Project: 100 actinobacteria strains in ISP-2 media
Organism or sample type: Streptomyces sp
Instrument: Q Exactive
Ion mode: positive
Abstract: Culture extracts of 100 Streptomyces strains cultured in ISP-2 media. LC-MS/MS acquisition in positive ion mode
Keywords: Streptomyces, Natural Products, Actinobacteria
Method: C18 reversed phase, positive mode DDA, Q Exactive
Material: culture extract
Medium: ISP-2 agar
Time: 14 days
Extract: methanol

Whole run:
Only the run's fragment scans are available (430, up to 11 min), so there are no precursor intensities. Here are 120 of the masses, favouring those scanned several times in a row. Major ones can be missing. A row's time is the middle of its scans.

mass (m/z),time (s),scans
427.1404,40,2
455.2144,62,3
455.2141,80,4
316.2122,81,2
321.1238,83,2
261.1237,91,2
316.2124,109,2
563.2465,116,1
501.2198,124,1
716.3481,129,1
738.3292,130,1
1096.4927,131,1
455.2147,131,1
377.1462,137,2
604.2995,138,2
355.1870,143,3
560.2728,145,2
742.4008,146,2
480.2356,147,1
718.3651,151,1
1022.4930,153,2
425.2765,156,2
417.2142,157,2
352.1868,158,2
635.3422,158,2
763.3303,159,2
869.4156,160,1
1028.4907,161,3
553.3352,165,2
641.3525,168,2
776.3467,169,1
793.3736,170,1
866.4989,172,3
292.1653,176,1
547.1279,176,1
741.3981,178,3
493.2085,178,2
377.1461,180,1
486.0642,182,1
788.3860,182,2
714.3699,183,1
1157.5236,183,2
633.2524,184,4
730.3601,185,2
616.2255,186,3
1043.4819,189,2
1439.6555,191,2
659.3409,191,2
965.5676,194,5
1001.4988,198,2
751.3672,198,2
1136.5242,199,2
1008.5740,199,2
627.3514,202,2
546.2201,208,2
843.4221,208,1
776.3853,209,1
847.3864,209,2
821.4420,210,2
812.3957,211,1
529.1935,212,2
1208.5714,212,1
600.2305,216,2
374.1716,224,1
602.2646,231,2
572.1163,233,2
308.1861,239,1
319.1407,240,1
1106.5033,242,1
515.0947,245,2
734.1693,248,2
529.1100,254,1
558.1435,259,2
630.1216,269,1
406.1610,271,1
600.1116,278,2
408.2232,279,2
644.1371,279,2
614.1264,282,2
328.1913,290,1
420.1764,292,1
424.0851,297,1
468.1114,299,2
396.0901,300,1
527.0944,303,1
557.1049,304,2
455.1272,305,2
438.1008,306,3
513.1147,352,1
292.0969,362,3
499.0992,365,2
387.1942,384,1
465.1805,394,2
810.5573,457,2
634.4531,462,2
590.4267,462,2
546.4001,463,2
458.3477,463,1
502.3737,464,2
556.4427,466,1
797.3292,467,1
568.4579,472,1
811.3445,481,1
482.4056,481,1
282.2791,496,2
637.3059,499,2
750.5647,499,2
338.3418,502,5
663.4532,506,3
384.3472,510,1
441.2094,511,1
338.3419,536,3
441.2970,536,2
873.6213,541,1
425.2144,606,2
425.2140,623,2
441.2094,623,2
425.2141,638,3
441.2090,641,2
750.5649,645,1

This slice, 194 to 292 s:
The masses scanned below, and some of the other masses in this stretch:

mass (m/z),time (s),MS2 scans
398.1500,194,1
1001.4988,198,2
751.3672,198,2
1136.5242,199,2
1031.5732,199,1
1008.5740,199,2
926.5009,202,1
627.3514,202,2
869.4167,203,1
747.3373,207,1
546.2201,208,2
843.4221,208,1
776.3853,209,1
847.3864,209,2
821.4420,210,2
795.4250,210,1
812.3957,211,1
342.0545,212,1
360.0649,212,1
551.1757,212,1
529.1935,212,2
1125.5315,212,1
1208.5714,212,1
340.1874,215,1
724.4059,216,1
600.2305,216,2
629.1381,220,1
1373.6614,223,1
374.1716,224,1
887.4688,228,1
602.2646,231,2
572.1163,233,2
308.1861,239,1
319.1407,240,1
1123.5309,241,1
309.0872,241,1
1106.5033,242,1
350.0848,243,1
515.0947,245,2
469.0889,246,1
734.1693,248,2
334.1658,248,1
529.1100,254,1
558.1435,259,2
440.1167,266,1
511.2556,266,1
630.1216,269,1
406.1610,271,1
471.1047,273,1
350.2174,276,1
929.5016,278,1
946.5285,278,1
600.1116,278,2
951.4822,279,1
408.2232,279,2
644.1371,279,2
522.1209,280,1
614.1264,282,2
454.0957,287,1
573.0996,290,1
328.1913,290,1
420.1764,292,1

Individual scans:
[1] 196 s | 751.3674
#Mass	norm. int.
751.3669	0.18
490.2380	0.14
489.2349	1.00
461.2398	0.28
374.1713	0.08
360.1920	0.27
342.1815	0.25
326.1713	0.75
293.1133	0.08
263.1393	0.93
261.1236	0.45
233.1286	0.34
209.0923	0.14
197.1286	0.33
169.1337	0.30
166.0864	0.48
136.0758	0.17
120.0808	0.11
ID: [M+H]+ of C38H50N6O10; probably CC(C)C(NC(=O)C1CCCN1C(=O)C(N)Cc1ccc(O)cc1)C(=O)NC(CCC(=O)O)C(=O)N1CCCC1C(=O)NC(Cc1ccccc1)C(=O)O or a near isomer. (p = 0.79). Likely class: Carboxylic acids and derivatives.
Annotated peaks: 751.3669 C38H51N6O10+ precursor; 489.2349 C24H33N4O7+; 374.1713 C19H24N3O5+; 360.1920 C19H26N3O4+; 342.1815 C19H24N3O3+; 326.1713 C15H24N3O5+; 263.1393 C14H19N2O3+; 261.1236 C14H17N2O3+; 233.1286 C13H17N2O2+; 209.0923 C10H13N2O3+; 197.1286 C10H17N2O2+; 169.1337 C9H17N2O+; 166.0864 C9H12NO2+; 136.0758 C8H10NO+; 120.0808 C8H10N+

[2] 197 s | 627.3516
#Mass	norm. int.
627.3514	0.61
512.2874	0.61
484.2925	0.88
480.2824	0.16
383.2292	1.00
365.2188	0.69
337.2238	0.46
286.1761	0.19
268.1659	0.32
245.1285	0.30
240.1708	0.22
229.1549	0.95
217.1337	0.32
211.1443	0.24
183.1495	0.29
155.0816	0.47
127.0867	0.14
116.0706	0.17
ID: Likely formula C32H46N6O7 ([M+H]+, ion C32H47N6O7+). (p = 0.91). Likely class: Polypeptides.
Annotated peaks: 627.3514 C32H47N6O7+ precursor; 512.2874 C27H38N5O5+ loss of C5H9NO2; 484.2925 C26H38N5O4+ loss of C6H9NO3; 480.2824 C23H38N5O6+ loss of C9H9NO; 383.2292 C18H31N4O5+; 365.2188 C18H29N4O4+; 286.1761 C13H24N3O4+; 268.1659 C13H22N3O3+; 245.1285 C14H17N2O2+; 240.1708 C12H22N3O2+; 229.1549 C11H21N2O3+; 217.1337 C13H17N2O+; 211.1443 C11H19N2O2+; 183.1495 C10H19N2O+; 155.0816 C7H11N2O2+; 127.0867 C6H11N2O+; 116.0706 C5H10NO2+
Structure candidates for C32H46N6O7 [M+H]+, most likely first: Isoleucine, L-prolyl-phenylalanyl-prolylglycyl-prolyl-, CCC(C)C(NC(=O)C1CCCN1C(=O)CNC(=O)C1CCCN1C(=O)C(Cc1ccccc1)NC(=O)C1CCCN1)C(=O)O: 12%; CC(C)CC(NC(=O)C1CCCN1C(=O)CNC(=O)C1CCCN1C(=O)C(N)Cc1ccccc1)C(=O)N1CCCC1C(=O)O (in silico): 3%; not listed: 85%

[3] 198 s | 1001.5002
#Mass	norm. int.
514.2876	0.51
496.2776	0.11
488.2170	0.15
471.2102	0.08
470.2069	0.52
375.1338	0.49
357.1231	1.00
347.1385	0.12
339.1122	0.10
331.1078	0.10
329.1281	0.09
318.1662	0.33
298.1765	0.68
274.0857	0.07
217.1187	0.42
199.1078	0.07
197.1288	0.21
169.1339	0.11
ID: Ion formula probably C44H73N8O18+. Another ion of the same compound would help confirm this. (p = 0.52).
Annotated peaks: 357.1231 C22H17N2O3+; 347.1385 C21H19N2O3+; 329.1281 C21H17N2O2+; 274.0857 C18H12NO2+; 199.1078 C9H15N2O3+; 197.1288 C10H17N2O2+; 169.1339 C9H17N2O+

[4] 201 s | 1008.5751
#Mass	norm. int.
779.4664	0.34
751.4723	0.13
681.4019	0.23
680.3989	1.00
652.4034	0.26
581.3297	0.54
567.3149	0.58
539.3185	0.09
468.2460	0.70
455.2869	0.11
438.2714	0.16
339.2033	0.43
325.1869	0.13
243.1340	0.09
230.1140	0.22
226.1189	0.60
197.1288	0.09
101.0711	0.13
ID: [M+H]+ of C46H77N11O14; a weak lead is CCC(C)C(NC(=O)C(CCC(=O)O)NC(=O)C(CC(C)C)NC(=O)C(CCC(N)=O)NC(=O)C1CCCN1C(=O)C(N)C(C)C)C(=O)NC(C(=O)N1CCCC1C(=O)NC(CC(N)=O)C(=O)O)C(C)C or something close to it. (p = 0.51).
Annotated peaks: 226.1189 C10H16N3O3+; 197.1288 C10H17N2O2+; 101.0711 C4H9N2O+
Structure candidates for C46H77N11O14 [M+H]+, most likely first: CCC(C)C(NC(=O)C(CCC(=O)O)NC(=O)C(CC(C)C)NC(=O)C(CCC(N)=O)NC(=O)C1CCCN1C(=O)C(N)C(C)C)C(=O)NC(C(=O)N1CCCC1C(=O)NC(CC(N)=O)C(=O)O)C(C)C: 26%; not listed: 74%

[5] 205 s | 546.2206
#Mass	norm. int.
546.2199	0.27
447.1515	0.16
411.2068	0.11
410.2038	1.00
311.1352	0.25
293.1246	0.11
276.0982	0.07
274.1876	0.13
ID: Likely formula C25H31N5O9 ([M+H]+, ion C25H32N5O9+). (p = 0.98).
Annotated peaks: 546.2199 C25H32N5O9+ precursor; 447.1515 C20H23N4O8+ loss of C5H9NO; 410.2038 C18H28N5O6+ loss of C7H4O3; 276.0982 C13H14N3O4+; 274.1876 C11H24N5O3+
Structure candidates for C25H31N5O9 [M+H]+, most likely first: CC(C)C(NC(=O)C(CCCNC(=N)NC(=O)c1cccc(O)c1O)NC(=O)c1cccc(O)c1O)C(=O)O (in silico): 16%; not listed: 84%

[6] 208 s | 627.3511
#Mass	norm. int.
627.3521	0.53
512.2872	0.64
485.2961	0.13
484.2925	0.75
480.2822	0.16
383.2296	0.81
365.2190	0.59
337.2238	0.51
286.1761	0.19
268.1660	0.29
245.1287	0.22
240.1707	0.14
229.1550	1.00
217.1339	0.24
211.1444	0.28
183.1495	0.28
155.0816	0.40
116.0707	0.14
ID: Likely formula C32H46N6O7 ([M+H]+, ion C32H47N6O7+). (p = 0.91).
Annotated peaks: 627.3521 C32H47N6O7+ precursor; 512.2872 C27H38N5O5+ loss of C5H9NO2; 484.2925 C26H38N5O4+ loss of C6H9NO3; 480.2822 C23H38N5O6+ loss of C9H9NO; 383.2296 C18H31N4O5+; 365.2190 C18H29N4O4+; 286.1761 C13H24N3O4+; 268.1660 C13H22N3O3+; 245.1287 C14H17N2O2+; 240.1707 C12H22N3O2+; 229.1550 C11H21N2O3+; 217.1339 C13H17N2O+; 211.1444 C11H19N2O2+; 183.1495 C10H19N2O+; 155.0816 C7H11N2O2+; 116.0707 C5H10NO2+
Structure candidates for C32H46N6O7 [M+H]+, most likely first: Isoleucine, L-prolyl-phenylalanyl-prolylglycyl-prolyl-, CCC(C)C(NC(=O)C1CCCN1C(=O)CNC(=O)C1CCCN1C(=O)C(Cc1ccccc1)NC(=O)C1CCCN1)C(=O)O: 12%; CC(C)CC(NC(=O)C1CCCN1C(=O)CNC(=O)C1CCCN1C(=O)C(N)Cc1ccccc1)C(=O)N1CCCC1C(=O)O (in silico): 3%; not listed: 85%

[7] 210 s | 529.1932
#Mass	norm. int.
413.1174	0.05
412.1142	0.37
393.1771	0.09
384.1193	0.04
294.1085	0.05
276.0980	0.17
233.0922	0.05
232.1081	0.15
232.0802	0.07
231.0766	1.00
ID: Composition C25H29N4O9+; not identified further. Another ion of the same compound would help confirm this. (p = 0.96).
Annotated peaks: 412.1142 C20H18N3O7+ loss of C5H11NO2; 393.1771 C18H25N4O6+ loss of C7H4O3; 384.1193 C19H18N3O6+ loss of C6H11NO3; 294.1085 C13H16N3O5+; 276.0980 C13H14N3O4+; 233.0922 C12H13N2O3+; 232.1081 C12H14N3O2+; 231.0766 C12H11N2O3+

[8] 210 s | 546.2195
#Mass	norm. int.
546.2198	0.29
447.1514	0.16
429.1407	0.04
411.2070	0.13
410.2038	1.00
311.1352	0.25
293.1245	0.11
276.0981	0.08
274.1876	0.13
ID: Likely formula C25H31N5O9 ([M+H]+, ion C25H32N5O9+). (p = 0.98).
Annotated peaks: 546.2198 C25H32N5O9+ precursor; 447.1514 C20H23N4O8+ loss of C5H9NO; 429.1407 C20H21N4O7+ loss of C5H11NO2; 410.2038 C18H28N5O6+ loss of C7H4O3; 276.0981 C13H14N3O4+; 274.1876 C11H24N5O3+
Structure candidates for C25H31N5O9 [M+H]+, most likely first: CC(C)C(NC(=O)C(CCCNC(=N)NC(=O)c1cccc(O)c1O)NC(=O)c1cccc(O)c1O)C(=O)O (in silico): 16%; not listed: 84%

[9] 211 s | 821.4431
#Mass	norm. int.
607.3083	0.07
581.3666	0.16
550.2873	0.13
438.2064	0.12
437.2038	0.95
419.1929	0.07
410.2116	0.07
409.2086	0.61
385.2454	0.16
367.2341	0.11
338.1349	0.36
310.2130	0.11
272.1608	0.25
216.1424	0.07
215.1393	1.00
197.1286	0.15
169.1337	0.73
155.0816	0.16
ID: Likely formula C38H60N8O12 ([M+H]+, ion C38H61N8O12+). (p = 0.91).
Annotated peaks: 310.2130 C16H28N3O3+; 215.1393 C10H19N2O3+; 197.1286 C10H17N2O2+; 169.1337 C9H17N2O+; 155.0816 C7H11N2O2+
Structure candidates for C38H60N8O12 [M+H]+, most likely first: CC(C)CC(NC(=O)C(NC(=O)C1CCCN1C(=O)C(CCC(=O)O)NC(=O)C1CCC(=O)N1)C(C)C)C(=O)NCC(=O)N1CCCC1C(=O)NC(C(=O)O)C(C)C (in silico): 20%; not listed: 80%

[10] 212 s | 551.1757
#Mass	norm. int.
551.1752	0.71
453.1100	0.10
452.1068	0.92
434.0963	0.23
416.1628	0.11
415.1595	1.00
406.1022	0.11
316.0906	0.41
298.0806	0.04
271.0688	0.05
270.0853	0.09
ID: Composition C25H28N4NaO9+; not identified further. Another ion of the same compound would help confirm this. (p = 0.94).
Annotated peaks: 551.1752 C25H28N4NaO9+ precursor; 316.0906 C13H15N3NaO5+; 270.0853 C12H13N3NaO3+

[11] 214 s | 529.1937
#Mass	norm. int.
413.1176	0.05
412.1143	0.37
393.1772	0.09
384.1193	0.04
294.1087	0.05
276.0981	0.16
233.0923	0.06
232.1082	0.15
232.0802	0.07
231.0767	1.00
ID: Composition C25H29N4O9+; not identified further. Another ion of the same compound would help confirm this. (p = 0.93).
Annotated peaks: 412.1143 C20H18N3O7+ loss of C5H11NO2; 393.1772 C18H25N4O6+ loss of C7H4O3; 384.1193 C19H18N3O6+ loss of C6H11NO3; 294.1087 C13H16N3O5+; 276.0981 C13H14N3O4+; 233.0923 C12H13N2O3+; 232.1082 C12H14N3O2+; 231.0767 C12H11N2O3+

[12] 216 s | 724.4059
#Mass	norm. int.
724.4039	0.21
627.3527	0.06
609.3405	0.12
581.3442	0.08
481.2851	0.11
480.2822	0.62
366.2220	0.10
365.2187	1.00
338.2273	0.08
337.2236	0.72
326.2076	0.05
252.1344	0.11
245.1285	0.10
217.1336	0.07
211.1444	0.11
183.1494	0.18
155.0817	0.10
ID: Likely formula C37H53N7O8 ([M+H]+, ion C37H54N7O8+). (p = 0.98). Likely class: Polypeptides.
Annotated peaks: 724.4039 C37H54N7O8+ precursor; 480.2822 C23H38N5O6+; 252.1344 C12H18N3O3+; 245.1285 C14H17N2O2+; 217.1336 C13H17N2O+; 211.1444 C11H19N2O2+; 183.1494 C10H19N2O+; 155.0817 C7H11N2O2+
Structure candidates for C37H53N7O8 [M+H]+, most likely first: CCC(C)C(NC(=O)C1CCCN1C(=O)CNC(=O)C1CCCN1C(=O)C(Cc1ccccc1)NC(=O)C1CCCN1)C(=O)N1CCCC1C(=O)O (in silico): 15%; CC(C)CC(NC(=O)C1CCCN1C(=O)CNC(=O)C1CCCN1C(=O)C(Cc1ccccc1)NC(=O)C1CCCN1)C(=O)N1CCCC1C(=O)O (in silico): 3%; not listed: 82%

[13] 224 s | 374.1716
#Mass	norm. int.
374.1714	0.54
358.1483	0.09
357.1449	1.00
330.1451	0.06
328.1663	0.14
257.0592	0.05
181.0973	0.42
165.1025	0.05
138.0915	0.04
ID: Composition C19H24N3O5+; not identified further. (p = 0.98).
Annotated peaks: 374.1714 C19H24N3O5+ precursor; 357.1449 C19H21N2O5+ loss of NH3; 330.1451 C17H20N3O4+ loss of C2H4O; 328.1663 C18H22N3O3+ loss of CH2O2; 181.0973 C9H13N2O2+ loss of C10H11NO3; 165.1025 C9H13N2O+; 138.0915 C8H12NO+

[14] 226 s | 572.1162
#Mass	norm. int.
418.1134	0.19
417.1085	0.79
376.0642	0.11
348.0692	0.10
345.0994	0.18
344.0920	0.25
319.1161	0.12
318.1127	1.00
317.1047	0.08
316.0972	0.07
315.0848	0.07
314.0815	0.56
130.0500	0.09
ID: Ion formula probably C29H23ClN5O4S+. (p = 0.58).
Annotated peaks: 417.1085 C26H22ClOS+ loss of C3HN5O3; 130.0500 C5H8NO3+

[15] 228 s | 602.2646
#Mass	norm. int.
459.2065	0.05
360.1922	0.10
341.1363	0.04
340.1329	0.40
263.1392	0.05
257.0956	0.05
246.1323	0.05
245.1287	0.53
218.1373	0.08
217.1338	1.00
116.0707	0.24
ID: Likely formula C29H39N5O7S ([M+H]+, ion C29H40N5O7S+). (p = 0.99).
Annotated peaks: 459.2065 C23H31N4O4S+ loss of C6H9NO3; 340.1329 C15H22N3O4S+; 263.1392 C14H19N2O3+; 245.1287 C14H17N2O2+; 217.1338 C13H17N2O+; 116.0707 C5H10NO2+
Structure candidates for C29H39N5O7S [M+H]+, most likely first: CSCCC(NC(=O)C1CCC(=O)N1)C(=O)N1CCCC1C(=O)NC(Cc1ccccc1)C(=O)N1CCCC1C(=O)O (in silico): 22%; not listed: 78%

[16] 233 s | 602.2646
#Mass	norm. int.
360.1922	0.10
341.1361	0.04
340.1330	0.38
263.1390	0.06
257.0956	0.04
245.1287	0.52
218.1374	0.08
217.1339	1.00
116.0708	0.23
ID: Likely formula C29H39N5O7S ([M+H]+, ion C29H40N5O7S+). (p = 0.99).
Annotated peaks: 340.1330 C15H22N3O4S+; 263.1390 C14H19N2O3+; 245.1287 C14H17N2O2+; 217.1339 C13H17N2O+; 116.0708 C5H10NO2+
Structure candidates for C29H39N5O7S [M+H]+, most likely first: CSCCC(NC(=O)C1CCC(=O)N1)C(=O)N1CCCC1C(=O)NC(Cc1ccccc1)C(=O)N1CCCC1C(=O)O (in silico): 22%; not listed: 78%

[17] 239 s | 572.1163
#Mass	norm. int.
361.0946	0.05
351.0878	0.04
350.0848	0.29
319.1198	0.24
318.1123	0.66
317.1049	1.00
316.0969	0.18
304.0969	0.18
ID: Tentative formulas, best first: C28H23NNaO11+ 0.15.

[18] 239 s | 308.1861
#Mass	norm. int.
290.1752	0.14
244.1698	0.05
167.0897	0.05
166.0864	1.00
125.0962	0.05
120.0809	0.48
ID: Likely formula C17H25NO4 ([M+H]+, ion C17H26NO4+). (p = 0.94). Likely class: Carboxylic acids and derivatives.
Annotated peaks: 290.1752 C17H24NO3+ loss of H2O; 244.1698 C16H22NO+ loss of CH2O2 + H2O; 166.0864 C9H12NO2+ loss of C8H14O2; 125.0962 C8H13O+ loss of C9H13NO3; 120.0809 C8H10N+ loss of C9H16O4
Structure candidates for C17H25NO4 [M+H]+, most likely first: O=C(CCCCCCCO)NC(Cc1ccccc1)C(=O)O (in silico): 13%; CCCCCC(O)CC(=O)NC(Cc1ccccc1)C(=O)O (in silico): 6%; not listed: 81%

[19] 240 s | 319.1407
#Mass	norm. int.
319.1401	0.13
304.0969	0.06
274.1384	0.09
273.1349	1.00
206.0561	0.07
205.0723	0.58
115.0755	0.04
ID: Likely formula C15H18N4O4 ([M+H]+, ion C15H19N4O4+). (p = 0.96). Likely class: Carboxylic acids and derivatives.
Annotated peaks: 319.1401 C15H19N4O4+ precursor; 273.1349 C14H17N4O2+ loss of CH2O2; 206.0561 C9H8N3O3+ loss of C6H11NO; 205.0723 C9H9N4O2+ loss of C6H10O2; 115.0755 C6H11O2+
Structure candidates for C15H18N4O4 [M+H]+, most likely first: CCC(C)C(NC(=O)c1ccc2nc(C)[nH]c(=O)c2n1)C(=O)O (in silico): 15%; not listed: 85%

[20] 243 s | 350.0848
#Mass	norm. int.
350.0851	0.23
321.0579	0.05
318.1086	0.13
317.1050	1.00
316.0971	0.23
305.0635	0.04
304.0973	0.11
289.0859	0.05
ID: Ion formula probably C20H16NO3S+. (p = 0.59).
Annotated peaks: 350.0851 C20H16NO3S+ precursor; 321.0579 C19H13O3S+ loss of CH3N; 317.1050 C20H15NO3+•; 316.0971 C20H14NO3+ loss of H2S; 305.0635 C19H13O2S+ loss of CH3NO; 304.0973 C19H14NO3+ loss of CH2S; 289.0859 C19H13O3+ loss of CH3NS

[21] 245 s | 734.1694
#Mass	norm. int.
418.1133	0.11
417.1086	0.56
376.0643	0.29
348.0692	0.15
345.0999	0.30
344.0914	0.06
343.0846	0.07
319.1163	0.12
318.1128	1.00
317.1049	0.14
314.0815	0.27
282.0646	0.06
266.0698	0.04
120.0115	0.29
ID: Tentative formulas, best first: C40H32NO11S+ 0.43.

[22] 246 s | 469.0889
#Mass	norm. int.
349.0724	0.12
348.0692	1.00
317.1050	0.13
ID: Tentative formulas, best first: C23H21N2O5S2+ 0.20.

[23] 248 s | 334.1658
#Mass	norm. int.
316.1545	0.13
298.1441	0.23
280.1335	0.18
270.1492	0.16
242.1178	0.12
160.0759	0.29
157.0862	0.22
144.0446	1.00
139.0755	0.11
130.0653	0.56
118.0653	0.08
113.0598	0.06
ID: Likely formula C18H23NO5 ([M+H]+, ion C18H24NO5+). (p = 0.77).
Annotated peaks: 316.1545 C18H22NO4+ loss of H2O; 298.1441 C18H20NO3+ loss of 2 H2O; 280.1335 C18H18NO2+ loss of 3 H2O; 270.1492 C17H20NO2+ loss of CH2O2 + H2O; 242.1178 C15H16NO2+ loss of C3H8O3; 160.0759 C10H10NO+ loss of C8H14O4; 157.0862 C8H13O3+ loss of C10H11NO2; 144.0446 C9H6NO+ loss of C9H18O4; 139.0755 C8H11O2+ loss of C10H13NO3; 130.0653 C9H8N+; 118.0653 C8H8N+; 113.0598 C6H9O2+

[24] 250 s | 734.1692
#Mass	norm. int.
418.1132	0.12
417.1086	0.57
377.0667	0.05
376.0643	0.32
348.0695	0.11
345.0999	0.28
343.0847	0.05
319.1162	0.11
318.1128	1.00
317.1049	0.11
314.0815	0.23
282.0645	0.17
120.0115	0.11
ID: Tentative formulas, best first: C40H32NO11S+ 0.43.

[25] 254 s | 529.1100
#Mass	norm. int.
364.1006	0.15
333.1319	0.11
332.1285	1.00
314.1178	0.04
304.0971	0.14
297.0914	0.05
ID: Tentative formulas, best first: C25H25N2O7S2+ 0.14.

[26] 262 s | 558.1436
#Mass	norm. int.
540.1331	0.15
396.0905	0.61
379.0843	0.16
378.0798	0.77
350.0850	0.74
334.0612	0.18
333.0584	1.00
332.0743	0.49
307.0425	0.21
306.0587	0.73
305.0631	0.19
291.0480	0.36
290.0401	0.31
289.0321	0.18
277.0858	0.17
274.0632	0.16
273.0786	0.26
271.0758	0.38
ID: Tentative formulas, best first: C21H29NNaO15+ 0.77; C27H28NO10S+ 0.13. The first would be C21H29NO15 as [M+Na]+. Under C21H29NNaO15+: fragment formulas: 540.1331 C21H27NNaO14+, 378.0798 C15H17NNaO9+, 350.0850 C14H17NNaO8+, 333.0584 C14H14NaO8+, 332.0743 C14H15NNaO7+, 307.0425 C12H12NaO8+, 306.0587 C12H13NNaO7+, 305.0631 C13H14NaO7+, 291.0480 C12H12NaO7+, 289.0321 C12H10NaO7+, 277.0858 C18H13O3+, 271.0758 C19H11O2+. Precursor loses H2O to 540.1331, C6H10O5 to 396.0905, C6H12O6 to 378.0798.

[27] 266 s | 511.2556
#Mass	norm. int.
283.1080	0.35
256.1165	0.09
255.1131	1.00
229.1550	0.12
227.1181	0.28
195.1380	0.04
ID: Likely formula C27H34N4O6 ([M+H]+, ion C27H35N4O6+). (p = 0.94).
Annotated peaks: 283.1080 C16H15N2O3+; 255.1131 C15H15N2O2+; 229.1550 C11H21N2O3+; 227.1181 C14H15N2O+; 195.1380 C12H19O2+

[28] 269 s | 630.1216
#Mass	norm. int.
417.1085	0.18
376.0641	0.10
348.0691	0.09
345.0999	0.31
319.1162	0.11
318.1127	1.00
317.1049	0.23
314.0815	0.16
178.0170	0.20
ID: Tentative formulas, best first: C27H29KNO14+ 0.15.

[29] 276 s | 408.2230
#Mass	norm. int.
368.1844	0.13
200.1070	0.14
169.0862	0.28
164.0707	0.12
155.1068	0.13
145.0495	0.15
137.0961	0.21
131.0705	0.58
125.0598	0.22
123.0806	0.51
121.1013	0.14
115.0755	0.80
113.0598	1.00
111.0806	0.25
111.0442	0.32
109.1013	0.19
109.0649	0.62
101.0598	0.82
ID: Likely formula C18H30O9 ([M+NH4]+, ion C18H34NO9+). (p = 0.76).
Annotated peaks: 200.1070 C13H14NO+; 169.0862 C9H13O3+; 164.0707 C9H10NO2+; 155.1068 C9H15O2+; 145.0495 C6H9O4+; 137.0961 C9H13O+; 131.0705 C6H11O3+; 125.0598 C7H9O2+; 123.0806 C8H11O+; 121.1013 C9H13+; 115.0755 C6H11O2+; 113.0598 C6H9O2+; 111.0806 C7H11O+; 111.0442 C6H7O2+; 109.1013 C8H13+; 109.0649 C7H9O+; 101.0598 C5H9O2+

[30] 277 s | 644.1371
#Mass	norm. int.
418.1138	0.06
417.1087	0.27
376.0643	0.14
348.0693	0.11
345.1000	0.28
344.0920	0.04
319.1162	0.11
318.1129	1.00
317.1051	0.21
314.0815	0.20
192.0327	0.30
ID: Tentative formulas, best first: C26H31NO16P+ 0.10.

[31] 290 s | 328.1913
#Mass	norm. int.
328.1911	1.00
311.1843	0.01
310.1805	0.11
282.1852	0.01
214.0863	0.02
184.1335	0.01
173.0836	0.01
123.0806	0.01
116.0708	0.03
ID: Composition C20H26NO3+; not identified further. (p = 0.94).
Annotated peaks: 328.1911 C20H26NO3+ precursor; 310.1805 C20H24NO2+ loss of H2O; 282.1852 C19H24NO+ loss of CH2O2; 214.0863 C13H12NO2+ loss of C7H14O; 184.1335 C10H18NO2+ loss of C10H8O; 123.0806 C8H11O+; 116.0708 C5H10NO2+

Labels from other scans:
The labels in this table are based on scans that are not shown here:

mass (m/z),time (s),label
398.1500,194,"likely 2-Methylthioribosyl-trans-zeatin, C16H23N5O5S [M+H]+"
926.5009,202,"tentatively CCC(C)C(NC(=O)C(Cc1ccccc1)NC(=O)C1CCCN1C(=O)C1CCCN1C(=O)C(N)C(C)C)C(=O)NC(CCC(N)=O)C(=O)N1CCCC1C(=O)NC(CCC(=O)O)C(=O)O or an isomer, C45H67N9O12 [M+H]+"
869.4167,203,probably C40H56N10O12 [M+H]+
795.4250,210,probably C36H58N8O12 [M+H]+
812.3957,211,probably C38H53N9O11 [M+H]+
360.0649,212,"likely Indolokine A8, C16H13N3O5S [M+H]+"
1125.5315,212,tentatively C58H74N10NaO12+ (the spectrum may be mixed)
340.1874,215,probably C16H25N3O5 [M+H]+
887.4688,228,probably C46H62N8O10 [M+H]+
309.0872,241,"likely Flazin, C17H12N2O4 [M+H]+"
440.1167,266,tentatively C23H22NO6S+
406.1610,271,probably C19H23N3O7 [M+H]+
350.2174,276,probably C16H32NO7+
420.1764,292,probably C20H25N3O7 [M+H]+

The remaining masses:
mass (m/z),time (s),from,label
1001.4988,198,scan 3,tentatively C44H73N8O18+
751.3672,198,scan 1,"likely CC(C)C(NC(=O)C1CCCN1C(=O)C(N)Cc1ccc(O)cc1)C(=O)NC(CCC(=O)O)C(=O)N1CCCC1C(=O)NC(Cc1ccccc1)C(=O)O or an isomer, C38H50N6O10 [M+H]+"
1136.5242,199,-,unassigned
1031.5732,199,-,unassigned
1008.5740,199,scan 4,"tentatively CCC(C)C(NC(=O)C(CCC(=O)O)NC(=O)C(CC(C)C)NC(=O)C(CCC(N)=O)NC(=O)C1CCCN1C(=O)C(N)C(C)C)C(=O)NC(C(=O)N1CCCC1C(=O)NC(CC(N)=O)C(=O)O)C(C)C or an isomer, C46H77N11O14 [M+H]+"
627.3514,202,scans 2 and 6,probably C32H46N6O7 [M+H]+
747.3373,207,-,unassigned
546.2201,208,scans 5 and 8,probably C25H31N5O9 [M+H]+
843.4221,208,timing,probably [M+Na]+ of the molecule that gives 821.4420 (C38H60N8O12)
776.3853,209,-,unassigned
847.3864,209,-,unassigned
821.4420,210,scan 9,probably C38H60N8O12 [M+H]+
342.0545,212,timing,probably [M+H-H2O]+ of the molecule that gives 360.0649 (likely Indolokine A8)
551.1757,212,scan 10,probably C25H28N4NaO9+
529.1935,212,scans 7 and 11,probably C25H29N4O9+
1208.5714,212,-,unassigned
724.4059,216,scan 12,probably C37H53N7O8 [M+H]+
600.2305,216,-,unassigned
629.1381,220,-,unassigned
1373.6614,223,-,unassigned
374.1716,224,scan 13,C19H24N3O5+
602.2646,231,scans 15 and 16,probably C29H39N5O7S [M+H]+
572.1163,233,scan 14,tentatively C29H23ClN5O4S+
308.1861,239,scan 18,probably C17H25NO4 [M+H]+
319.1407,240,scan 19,probably C15H18N4O4 [M+H]+
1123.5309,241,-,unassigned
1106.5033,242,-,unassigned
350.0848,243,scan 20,tentatively C20H16NO3S+
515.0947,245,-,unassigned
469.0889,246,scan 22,unassigned
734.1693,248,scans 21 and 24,unassigned
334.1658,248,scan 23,probably C18H23NO5 [M+H]+
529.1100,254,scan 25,unassigned
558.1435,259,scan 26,unassigned
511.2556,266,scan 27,probably C27H34N4O6 [M+H]+
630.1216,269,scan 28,unassigned
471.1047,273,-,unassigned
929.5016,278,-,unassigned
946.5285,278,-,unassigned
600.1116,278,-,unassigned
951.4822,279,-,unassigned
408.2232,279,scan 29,probably C18H30O9 [M+NH4]+
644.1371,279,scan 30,unassigned
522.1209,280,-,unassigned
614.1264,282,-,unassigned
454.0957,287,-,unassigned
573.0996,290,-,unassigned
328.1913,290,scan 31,C20H26NO3+

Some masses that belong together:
- At 210 s, 2 masses probably come from one molecule, C38H60N8O12: 821.4420 [M+H]+ and 843.4221 [M+Na]+.
- At 212 s, 2 masses probably come from one molecule, likely Indolokine A8 (C16H13N3O5S): 360.0649 [M+H]+ and 342.0545 [M+H-H2O]+.